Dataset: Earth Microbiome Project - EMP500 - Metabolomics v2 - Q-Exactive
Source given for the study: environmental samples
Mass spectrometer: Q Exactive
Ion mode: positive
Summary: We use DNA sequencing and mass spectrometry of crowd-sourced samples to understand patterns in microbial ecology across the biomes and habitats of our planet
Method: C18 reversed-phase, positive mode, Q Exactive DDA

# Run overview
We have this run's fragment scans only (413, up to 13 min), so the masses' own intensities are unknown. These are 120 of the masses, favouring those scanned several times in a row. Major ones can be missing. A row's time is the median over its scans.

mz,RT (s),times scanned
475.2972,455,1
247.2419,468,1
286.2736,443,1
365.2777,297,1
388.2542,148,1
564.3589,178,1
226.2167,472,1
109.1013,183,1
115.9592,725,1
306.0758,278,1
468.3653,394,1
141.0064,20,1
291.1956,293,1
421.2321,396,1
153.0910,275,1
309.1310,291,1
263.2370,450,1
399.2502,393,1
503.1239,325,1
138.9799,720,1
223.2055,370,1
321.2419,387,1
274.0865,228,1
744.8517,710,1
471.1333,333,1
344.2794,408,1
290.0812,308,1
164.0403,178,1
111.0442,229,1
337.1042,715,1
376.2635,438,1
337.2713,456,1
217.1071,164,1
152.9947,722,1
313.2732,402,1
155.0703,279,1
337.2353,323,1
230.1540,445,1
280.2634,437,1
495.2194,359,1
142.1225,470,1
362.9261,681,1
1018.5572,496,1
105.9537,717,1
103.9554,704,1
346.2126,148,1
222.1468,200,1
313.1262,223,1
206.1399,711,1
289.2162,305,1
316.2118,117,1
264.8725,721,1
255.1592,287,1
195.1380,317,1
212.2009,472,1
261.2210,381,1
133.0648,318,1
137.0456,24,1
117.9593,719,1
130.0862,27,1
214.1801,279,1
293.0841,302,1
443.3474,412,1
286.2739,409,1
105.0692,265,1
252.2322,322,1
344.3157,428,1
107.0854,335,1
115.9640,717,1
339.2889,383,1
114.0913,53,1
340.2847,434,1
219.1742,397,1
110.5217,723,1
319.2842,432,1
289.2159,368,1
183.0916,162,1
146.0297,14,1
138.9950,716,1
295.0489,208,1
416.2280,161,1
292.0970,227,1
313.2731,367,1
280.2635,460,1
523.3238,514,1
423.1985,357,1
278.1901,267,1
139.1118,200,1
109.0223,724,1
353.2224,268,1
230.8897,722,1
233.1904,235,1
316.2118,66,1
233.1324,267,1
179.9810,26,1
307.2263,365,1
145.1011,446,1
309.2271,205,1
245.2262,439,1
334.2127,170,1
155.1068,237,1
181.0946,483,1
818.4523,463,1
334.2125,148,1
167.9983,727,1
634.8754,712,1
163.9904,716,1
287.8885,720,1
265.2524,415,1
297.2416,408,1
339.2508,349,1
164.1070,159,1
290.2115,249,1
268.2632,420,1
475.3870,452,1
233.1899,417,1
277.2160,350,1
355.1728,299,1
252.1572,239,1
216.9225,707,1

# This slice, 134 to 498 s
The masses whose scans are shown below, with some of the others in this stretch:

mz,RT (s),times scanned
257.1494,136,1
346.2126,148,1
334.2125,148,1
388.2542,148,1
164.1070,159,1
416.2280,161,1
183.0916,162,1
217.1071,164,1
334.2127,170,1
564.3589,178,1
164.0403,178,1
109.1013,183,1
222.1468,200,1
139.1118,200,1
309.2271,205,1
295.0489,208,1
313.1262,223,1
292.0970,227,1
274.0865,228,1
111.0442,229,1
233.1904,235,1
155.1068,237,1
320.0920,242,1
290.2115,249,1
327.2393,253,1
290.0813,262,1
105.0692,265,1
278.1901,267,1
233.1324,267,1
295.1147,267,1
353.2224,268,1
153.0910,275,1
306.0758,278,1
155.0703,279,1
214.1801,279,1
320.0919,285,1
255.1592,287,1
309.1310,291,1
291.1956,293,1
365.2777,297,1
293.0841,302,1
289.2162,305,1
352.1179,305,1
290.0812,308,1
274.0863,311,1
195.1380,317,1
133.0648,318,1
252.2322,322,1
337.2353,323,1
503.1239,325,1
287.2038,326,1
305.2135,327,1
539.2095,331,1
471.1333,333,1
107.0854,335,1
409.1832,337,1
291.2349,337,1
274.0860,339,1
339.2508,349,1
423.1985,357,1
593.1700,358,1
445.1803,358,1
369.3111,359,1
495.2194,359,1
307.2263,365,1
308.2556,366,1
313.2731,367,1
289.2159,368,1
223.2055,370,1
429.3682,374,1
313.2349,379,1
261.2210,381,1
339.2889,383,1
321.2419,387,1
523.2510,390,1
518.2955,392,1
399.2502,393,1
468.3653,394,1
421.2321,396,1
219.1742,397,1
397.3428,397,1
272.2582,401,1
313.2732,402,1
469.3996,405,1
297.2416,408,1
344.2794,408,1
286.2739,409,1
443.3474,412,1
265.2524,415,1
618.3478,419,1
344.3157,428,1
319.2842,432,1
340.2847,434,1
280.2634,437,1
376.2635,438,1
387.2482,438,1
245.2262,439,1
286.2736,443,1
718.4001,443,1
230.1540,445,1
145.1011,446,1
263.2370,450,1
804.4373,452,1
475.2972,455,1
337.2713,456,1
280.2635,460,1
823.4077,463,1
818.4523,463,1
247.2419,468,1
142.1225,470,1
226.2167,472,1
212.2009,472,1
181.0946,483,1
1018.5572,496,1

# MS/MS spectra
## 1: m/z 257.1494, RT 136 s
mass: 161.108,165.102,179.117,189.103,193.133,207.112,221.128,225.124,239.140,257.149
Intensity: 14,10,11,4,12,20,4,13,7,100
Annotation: Likely formula C12H20N2O4 ([M+H]+, ion C12H21N2O4+). (p = 0.96)

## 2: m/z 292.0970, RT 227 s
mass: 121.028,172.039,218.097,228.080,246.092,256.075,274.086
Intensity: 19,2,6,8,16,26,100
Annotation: Likely formula C18H13NO3 ([M+H]+, ion C18H14NO3+). (p = 0.92)

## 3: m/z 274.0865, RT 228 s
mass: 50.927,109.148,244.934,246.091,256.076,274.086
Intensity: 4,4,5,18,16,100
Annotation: Comes out with scan 2, and the two masses fit one molecule, C18H13NO3, as [M+H]+ there and [M+H-H2O]+ here. That would make the ion C18H12NO2+.
Chance of each structure for C18H11NO2 [M+H]+: Quinoline Yellow SS, O=C1c2ccccc2C(=O)C1c1ccc2ccccc2n1 47%; 1H-Inden-1-one, 3-hydroxy-2-(2-quinolinyl)-, O=C1C(c2ccc3ccccc3n2)=C(O)c2ccccc21 9%; 2-amino-3-(2-phenylethynyl)naphthalene-1,4-dione, NC1=C(C#Cc2ccccc2)C(=O)c2ccccc2C1=O 4%; none of these 40%

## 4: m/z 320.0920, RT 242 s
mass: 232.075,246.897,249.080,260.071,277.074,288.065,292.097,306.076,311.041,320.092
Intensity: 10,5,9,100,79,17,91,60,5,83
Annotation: The ion is C19H14NO4+. (p = 1.00)

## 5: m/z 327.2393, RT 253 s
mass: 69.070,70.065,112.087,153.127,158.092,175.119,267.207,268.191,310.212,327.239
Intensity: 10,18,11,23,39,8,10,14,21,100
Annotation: Likely formula C16H30N4O3 ([M+H]+, ion C16H31N4O3+). (p = 0.91) Likely class: Carboxylic acids and derivatives.

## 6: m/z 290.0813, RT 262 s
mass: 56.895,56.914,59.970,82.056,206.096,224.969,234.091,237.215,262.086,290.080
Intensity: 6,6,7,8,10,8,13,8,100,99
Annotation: Losses from the precursor: CO to 262.086. Tentative composition C18H12NO3+. (p = 0.88)

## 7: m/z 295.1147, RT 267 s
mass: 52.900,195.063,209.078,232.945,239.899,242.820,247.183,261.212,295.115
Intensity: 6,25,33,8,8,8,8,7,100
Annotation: Tentative composition C13H20NaO6+. (p = 0.74)

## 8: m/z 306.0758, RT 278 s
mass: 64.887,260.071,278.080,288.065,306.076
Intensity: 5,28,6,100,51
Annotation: Losses from the precursor: H2O to 288.065, CH2O2 to 260.071. Likely formula C18H11NO4 ([M+H]+, ion C18H12NO4+). (p = 0.76)

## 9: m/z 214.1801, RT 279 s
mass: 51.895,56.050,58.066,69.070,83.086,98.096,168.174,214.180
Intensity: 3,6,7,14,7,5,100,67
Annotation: Likely formula C12H23NO2 ([M+H]+, ion C12H24NO2+). (p = 0.93) Likely class: Carboxylic acids and derivatives.

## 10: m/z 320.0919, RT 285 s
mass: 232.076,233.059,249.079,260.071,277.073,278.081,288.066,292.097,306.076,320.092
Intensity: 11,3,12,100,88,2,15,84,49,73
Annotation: The ion is C19H14NO4+. (p = 1.00)

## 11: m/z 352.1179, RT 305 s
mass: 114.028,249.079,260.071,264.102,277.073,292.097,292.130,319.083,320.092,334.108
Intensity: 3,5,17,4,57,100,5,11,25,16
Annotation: The ion is C20H18NO5+. (p = 1.00)

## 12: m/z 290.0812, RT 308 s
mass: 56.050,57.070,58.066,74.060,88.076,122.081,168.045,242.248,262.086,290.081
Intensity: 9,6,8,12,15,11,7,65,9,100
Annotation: Losses from the precursor: CO to 262.086. Tentative composition C18H12NO3+.

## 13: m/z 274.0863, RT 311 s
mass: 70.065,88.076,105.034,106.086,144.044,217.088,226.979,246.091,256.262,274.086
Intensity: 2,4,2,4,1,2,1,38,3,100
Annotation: Likely formula C18H11NO2 ([M+H]+, ion C18H12NO2+). (p = 0.84).
Chance of each structure for C18H11NO2 [M+H]+: 2-(1H-indol-3-yl)naphthalene-1,4-dione, O=C1C=C(c2c[nH]c3ccccc23)C(=O)c2ccccc21 12%; 1-phenyl-9H-carbazole-3,4-dione, O=C1C=C(c2ccccc2)c2[nH]c3ccccc3c2C1=O 6%; Quinoline Yellow SS, O=C1c2ccccc2C(=O)C1c1ccc2ccccc2n1 5%; O=C1C=C(c2ccccc2)C(=O)c2c1[nH]c1ccccc21 (in silico) 5%; none of these 72%

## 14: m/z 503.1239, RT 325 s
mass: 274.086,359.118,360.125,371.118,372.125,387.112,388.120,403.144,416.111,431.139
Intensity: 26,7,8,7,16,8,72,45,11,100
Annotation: Ranked ion formulas (unconfirmed): C30H19N2O6+ 0.35.

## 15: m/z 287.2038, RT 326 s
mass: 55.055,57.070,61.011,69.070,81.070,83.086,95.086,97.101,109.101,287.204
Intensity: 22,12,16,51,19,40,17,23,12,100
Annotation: Precursor ion composition C16H31O2S+; no structure assigned.

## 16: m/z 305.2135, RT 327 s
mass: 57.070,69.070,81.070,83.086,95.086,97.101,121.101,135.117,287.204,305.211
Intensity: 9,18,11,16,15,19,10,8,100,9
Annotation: Likely formula C16H32O3S ([M+H]+, ion C16H33O3S+). (p = 0.96)

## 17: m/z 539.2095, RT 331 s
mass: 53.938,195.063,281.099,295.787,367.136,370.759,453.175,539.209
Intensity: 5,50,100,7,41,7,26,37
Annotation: The ion is C24H36NaO12+. (p = 1.00)

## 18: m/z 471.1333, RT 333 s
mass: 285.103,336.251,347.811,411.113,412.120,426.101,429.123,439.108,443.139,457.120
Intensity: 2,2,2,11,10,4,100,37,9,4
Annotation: Losses from the precursor: CH4O to 439.108, C2H2O to 429.123, C2H4O2 to 411.113.

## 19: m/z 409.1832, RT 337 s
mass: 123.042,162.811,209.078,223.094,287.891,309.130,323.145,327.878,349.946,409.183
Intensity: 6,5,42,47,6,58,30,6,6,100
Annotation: Likely formula C19H30O8 ([M+Na]+, ion C19H30NaO8+). (p = 0.97)

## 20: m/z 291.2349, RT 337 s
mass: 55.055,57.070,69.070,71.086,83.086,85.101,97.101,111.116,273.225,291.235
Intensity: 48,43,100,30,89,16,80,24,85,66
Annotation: Losses from the precursor: H2O to 273.225. Tentative composition C16H35O2S+. (p = 0.77)

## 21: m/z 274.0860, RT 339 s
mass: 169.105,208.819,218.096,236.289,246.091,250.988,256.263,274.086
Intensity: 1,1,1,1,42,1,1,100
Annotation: The ion is C18H12NO2+. (p = 0.95)

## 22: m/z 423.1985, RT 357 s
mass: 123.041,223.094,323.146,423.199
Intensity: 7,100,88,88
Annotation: The ion is C20H32NaO8+. (p = 0.99)

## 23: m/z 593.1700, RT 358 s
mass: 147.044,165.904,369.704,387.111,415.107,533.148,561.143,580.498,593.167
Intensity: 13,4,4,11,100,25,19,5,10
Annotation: Losses from the precursor: CH4O to 561.143, C2H4O2 to 533.148. Tentative composition C37H25N2O6+. (p = 0.66)

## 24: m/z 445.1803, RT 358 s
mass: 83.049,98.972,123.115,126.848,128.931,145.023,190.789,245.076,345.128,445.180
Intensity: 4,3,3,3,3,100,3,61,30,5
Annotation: Not annotated.

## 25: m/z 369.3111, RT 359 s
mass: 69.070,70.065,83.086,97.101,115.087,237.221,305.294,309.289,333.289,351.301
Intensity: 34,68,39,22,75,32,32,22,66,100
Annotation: The ion is C21H41N2O3+. (p = 0.99) Likely class: Carboxylic acids and derivatives.

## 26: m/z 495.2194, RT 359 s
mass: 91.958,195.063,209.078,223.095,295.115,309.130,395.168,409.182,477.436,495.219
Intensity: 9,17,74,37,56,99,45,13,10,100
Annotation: Tentative composition C23H36NaO10+. (p = 0.76)

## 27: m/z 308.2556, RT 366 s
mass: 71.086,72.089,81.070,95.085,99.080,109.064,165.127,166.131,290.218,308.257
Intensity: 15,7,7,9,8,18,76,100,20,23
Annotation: Fragments with one fitting formula: 99.080 C6H11O+, 95.085 C7H11+, 81.070 C6H9+, 71.086 C5H11+.

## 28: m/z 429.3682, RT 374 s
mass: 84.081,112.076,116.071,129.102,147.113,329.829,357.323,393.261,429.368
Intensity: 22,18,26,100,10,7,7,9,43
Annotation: Likely formula C24H48N2O4 ([M+H]+, ion C24H49N2O4+). (p = 0.96). Likely class: Carboxylic acids and derivatives.
Chance of each structure for C24H48N2O4 [M+H]+: CCCCCCCCCCCCCCCC(O)CC(=O)NC(CCCCN)C(=O)O (in silico) 17%; CCCCCCCCCCCCCCCCC(O)CC(=O)NC(CCCN)C(=O)O (in silico) 4%; none of these 79%

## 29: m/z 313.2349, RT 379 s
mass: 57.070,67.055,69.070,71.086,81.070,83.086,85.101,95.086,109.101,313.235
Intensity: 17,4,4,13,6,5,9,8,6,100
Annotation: Likely formula C16H34O4 ([M+Na]+, ion C16H34NaO4+). (p = 0.92) Likely class: Organooxygen compounds. Another ion of the same compound would help confirm this.

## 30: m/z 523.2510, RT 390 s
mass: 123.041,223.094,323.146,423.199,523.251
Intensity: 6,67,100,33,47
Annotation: Likely formula C25H40O10 ([M+Na]+, ion C25H40NaO10+). (p = 0.97).
Chance of each structure for C25H40O10 [M+Na]+: CCC1CC(=O)OC(CC)CC(=O)OC(CC)CC(=O)OC(CC)CC(=O)OC(CC)CC(=O)O1 24%; CC1OC(=O)C(C)C(C)OC(=O)C(C)C(C)OC(=O)C(C)C(C)OC(=O)C(C)C(C)OC(=O)C1C (in silico) 5%; CCCC1OC(=O)C(CCC)OC(=O)C(CCC)OC(=O)C(CCC)OC(=O)C(CCC)OC1=O (in silico) 3%; none of these 68%

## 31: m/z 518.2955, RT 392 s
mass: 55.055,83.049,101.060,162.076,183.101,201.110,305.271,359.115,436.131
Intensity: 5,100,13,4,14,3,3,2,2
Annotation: Elutes with scan 30, and together they fit one molecule, C25H40O10, as [M+Na]+ there and [M+NH4]+ here. So this ion is probably C25H44NO10+.
Chance of each structure for C25H40O10 [M+NH4]+: CCC1CC(=O)OC(CC)CC(=O)OC(CC)CC(=O)OC(CC)CC(=O)OC(CC)CC(=O)O1 14%; none of these 86%

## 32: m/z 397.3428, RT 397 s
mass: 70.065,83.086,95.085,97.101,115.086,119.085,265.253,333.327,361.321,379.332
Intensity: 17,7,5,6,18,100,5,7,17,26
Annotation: Likely formula C23H44N2O3 ([M+H]+, ion C23H45N2O3+). (p = 0.84) Likely class: Carboxylic acids and derivatives.

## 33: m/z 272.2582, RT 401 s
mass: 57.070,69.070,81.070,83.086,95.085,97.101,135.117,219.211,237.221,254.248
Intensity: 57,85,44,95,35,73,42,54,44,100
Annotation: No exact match. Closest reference: 16-hydroxypalmitic acid, O=C(O)CCCCCCCCCCCCCCCO ([M+H]+ 273.2424), shifted by -0.9840 (+HN -O). So [M+H]+ of C16H33NO2. Most simply O replaced by NH (such as acid to amide), position undetermined.

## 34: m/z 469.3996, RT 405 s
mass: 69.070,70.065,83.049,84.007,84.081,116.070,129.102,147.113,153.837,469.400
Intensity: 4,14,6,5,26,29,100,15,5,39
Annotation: Formula only (level 4): C27H52N2O4, [M+H]+.

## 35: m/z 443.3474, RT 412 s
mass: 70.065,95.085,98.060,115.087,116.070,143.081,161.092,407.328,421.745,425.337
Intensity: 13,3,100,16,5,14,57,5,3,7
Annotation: Level 3: related to FA 18:1 amide of aminoadipate, with +H3N (+17.0265 Da). Ion formula C24H47N2O5+. Reads as ammonia added, most simply the ammonium adduct of the same compound. The scaffold is a hypothesis.

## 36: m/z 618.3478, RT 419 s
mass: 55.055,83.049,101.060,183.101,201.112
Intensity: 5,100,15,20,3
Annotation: Likely formula C30H48O12 ([M+NH4]+, ion C30H52NO12+). Another ion of the same compound would help confirm this. (p = 0.87)

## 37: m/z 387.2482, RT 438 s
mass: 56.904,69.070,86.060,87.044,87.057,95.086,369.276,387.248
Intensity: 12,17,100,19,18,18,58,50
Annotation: Fragments with one fitting formula: 95.086 C7H11+, 87.044 C4H7O2+, 86.060 C4H8NO+, 69.070 C5H9+.

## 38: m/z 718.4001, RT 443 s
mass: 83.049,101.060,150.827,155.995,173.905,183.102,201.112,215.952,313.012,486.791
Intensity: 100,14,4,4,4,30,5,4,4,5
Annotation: Likely formula C35H56O14 ([M+NH4]+, ion C35H60NO14+). Another ion of the same compound would help confirm this. (p = 0.88)

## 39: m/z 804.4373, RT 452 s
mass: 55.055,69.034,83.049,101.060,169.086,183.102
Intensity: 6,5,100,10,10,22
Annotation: Fragments with one fitting formula: 101.060 C5H9O2+, 83.049 C5H7O+, 69.034 C4H5O+, 55.055 C4H7+.

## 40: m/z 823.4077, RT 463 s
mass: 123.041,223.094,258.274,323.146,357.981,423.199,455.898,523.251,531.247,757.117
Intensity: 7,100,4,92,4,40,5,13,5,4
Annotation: Tentative composition C40H64NaO16+. (p = 0.88)

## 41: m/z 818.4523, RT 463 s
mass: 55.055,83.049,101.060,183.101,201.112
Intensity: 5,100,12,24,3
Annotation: Tentative composition C40H68NO16+. Another ion of the same compound would help confirm this. (p = 0.87)

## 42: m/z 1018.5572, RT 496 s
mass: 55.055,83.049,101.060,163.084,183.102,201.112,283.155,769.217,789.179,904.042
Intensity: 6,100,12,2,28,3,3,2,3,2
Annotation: Tentative composition C50H84NO20+. (p = 0.60)

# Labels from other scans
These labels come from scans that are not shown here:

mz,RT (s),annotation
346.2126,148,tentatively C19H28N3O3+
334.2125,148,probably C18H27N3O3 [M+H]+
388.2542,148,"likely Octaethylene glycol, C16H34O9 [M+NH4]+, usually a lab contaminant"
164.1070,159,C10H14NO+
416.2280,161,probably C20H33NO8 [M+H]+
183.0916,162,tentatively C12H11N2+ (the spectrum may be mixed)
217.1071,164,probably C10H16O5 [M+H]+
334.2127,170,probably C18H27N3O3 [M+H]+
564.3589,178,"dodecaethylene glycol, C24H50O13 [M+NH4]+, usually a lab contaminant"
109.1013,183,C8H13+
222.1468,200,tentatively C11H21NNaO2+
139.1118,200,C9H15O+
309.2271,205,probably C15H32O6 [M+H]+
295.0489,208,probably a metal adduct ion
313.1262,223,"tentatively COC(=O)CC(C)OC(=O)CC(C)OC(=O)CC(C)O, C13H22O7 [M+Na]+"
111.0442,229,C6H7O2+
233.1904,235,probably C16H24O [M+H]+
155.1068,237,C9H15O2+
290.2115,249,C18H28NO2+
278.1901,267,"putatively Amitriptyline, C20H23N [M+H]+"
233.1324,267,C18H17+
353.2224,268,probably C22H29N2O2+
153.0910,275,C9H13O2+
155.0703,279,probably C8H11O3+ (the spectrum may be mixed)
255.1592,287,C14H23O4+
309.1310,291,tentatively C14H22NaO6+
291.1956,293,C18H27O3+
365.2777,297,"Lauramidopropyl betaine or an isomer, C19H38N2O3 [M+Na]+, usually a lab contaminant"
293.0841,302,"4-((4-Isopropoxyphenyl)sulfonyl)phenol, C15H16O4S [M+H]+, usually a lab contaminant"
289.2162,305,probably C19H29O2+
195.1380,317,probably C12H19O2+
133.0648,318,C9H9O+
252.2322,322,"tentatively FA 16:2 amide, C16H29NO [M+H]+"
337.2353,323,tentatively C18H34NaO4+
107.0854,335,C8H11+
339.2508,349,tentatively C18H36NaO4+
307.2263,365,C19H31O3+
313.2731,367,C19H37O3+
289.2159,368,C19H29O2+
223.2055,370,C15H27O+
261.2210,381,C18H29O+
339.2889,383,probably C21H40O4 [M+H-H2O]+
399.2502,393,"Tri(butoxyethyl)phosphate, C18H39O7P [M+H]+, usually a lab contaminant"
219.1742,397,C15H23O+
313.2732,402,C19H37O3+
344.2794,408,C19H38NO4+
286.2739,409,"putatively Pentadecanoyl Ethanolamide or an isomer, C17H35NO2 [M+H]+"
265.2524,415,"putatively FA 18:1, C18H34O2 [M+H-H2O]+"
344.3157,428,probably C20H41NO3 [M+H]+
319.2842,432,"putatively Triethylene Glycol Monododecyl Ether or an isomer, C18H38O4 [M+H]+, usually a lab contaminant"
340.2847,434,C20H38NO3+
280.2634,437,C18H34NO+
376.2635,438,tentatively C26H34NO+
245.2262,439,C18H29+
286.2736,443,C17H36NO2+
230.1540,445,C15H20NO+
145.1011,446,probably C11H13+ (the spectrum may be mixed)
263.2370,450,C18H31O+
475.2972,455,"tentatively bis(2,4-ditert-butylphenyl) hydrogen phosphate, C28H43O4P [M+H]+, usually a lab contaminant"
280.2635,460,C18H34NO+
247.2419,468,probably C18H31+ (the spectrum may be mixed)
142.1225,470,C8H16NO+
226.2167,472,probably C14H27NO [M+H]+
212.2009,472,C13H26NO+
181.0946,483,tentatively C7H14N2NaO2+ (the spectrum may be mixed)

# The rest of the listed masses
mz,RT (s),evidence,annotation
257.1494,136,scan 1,probably C12H20N2O4 [M+H]+
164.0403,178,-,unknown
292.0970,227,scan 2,probably C18H13NO3 [M+H]+
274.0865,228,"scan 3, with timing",probably [M+H-H2O]+ of the molecule that gives 292.0970 (C18H13NO3)
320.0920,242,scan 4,C19H14NO4+
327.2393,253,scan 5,probably C16H30N4O3 [M+H]+
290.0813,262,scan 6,tentatively C18H12NO3+
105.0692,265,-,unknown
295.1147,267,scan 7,tentatively C13H20NaO6+
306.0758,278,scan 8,probably C18H11NO4 [M+H]+
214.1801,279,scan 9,probably C12H23NO2 [M+H]+
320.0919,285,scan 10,C19H14NO4+
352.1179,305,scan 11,C20H18NO5+
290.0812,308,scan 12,tentatively C18H12NO3+
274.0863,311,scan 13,probably C18H11NO2 [M+H]+
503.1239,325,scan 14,unknown
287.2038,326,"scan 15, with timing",probably [M+H-H2O]+ of the molecule that gives 305.2135 (C16H32O3S)
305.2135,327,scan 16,probably C16H32O3S [M+H]+
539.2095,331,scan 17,C24H36NaO12+
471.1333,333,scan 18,unknown
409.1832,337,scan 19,probably C19H30O8 [M+Na]+
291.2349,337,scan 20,tentatively C16H35O2S+
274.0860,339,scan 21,C18H12NO2+
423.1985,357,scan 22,C20H32NaO8+
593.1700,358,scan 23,tentatively C37H25N2O6+
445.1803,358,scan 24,unknown
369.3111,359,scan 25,C21H41N2O3+
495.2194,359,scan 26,tentatively C23H36NaO10+
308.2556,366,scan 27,unknown
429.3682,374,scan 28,probably C24H48N2O4 [M+H]+
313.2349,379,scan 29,probably C16H34O4 [M+Na]+
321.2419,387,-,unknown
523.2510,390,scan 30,probably C25H40O10 [M+Na]+
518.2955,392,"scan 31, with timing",probably [M+NH4]+ of the molecule that gives 523.2510 (C25H40O10)
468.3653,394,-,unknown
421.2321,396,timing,"probably [M+Na]+ of the molecule that gives 399.2502 (Tri(butoxyethyl)phosphate), usually a lab contaminant"
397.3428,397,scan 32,probably C23H44N2O3 [M+H]+
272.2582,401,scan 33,probably C16H33NO2 [M+H]+
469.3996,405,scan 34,probably C27H52N2O4 [M+H]+
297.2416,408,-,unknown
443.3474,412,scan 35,C24H47N2O5+
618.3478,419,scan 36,probably C30H48O12 [M+NH4]+
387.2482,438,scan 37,unknown
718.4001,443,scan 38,probably C35H56O14 [M+NH4]+
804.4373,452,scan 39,unknown
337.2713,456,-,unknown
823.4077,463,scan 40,tentatively C40H64NaO16+
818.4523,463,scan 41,tentatively C40H68NO16+
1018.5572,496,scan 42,tentatively C50H84NO20+

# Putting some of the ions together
- At 227 s, 2 masses probably come from one molecule, C18H13NO3: 292.0970 [M+H]+ and 274.0865 [M+H-H2O]+.
- At 327 s, 2 masses probably come from one molecule, C16H32O3S: 305.2135 [M+H]+ and 287.2038 [M+H-H2O]+.
- At 390 s, 2 masses probably come from one molecule, C25H40O10: 523.2510 [M+Na]+ and 518.2955 [M+NH4]+.
- At 393 s, 2 masses probably come from one molecule, Tri(butoxyethyl)phosphate (C18H39O7P), usually a lab contaminant: 399.2502 [M+H]+ and 421.2321 [M+Na]+.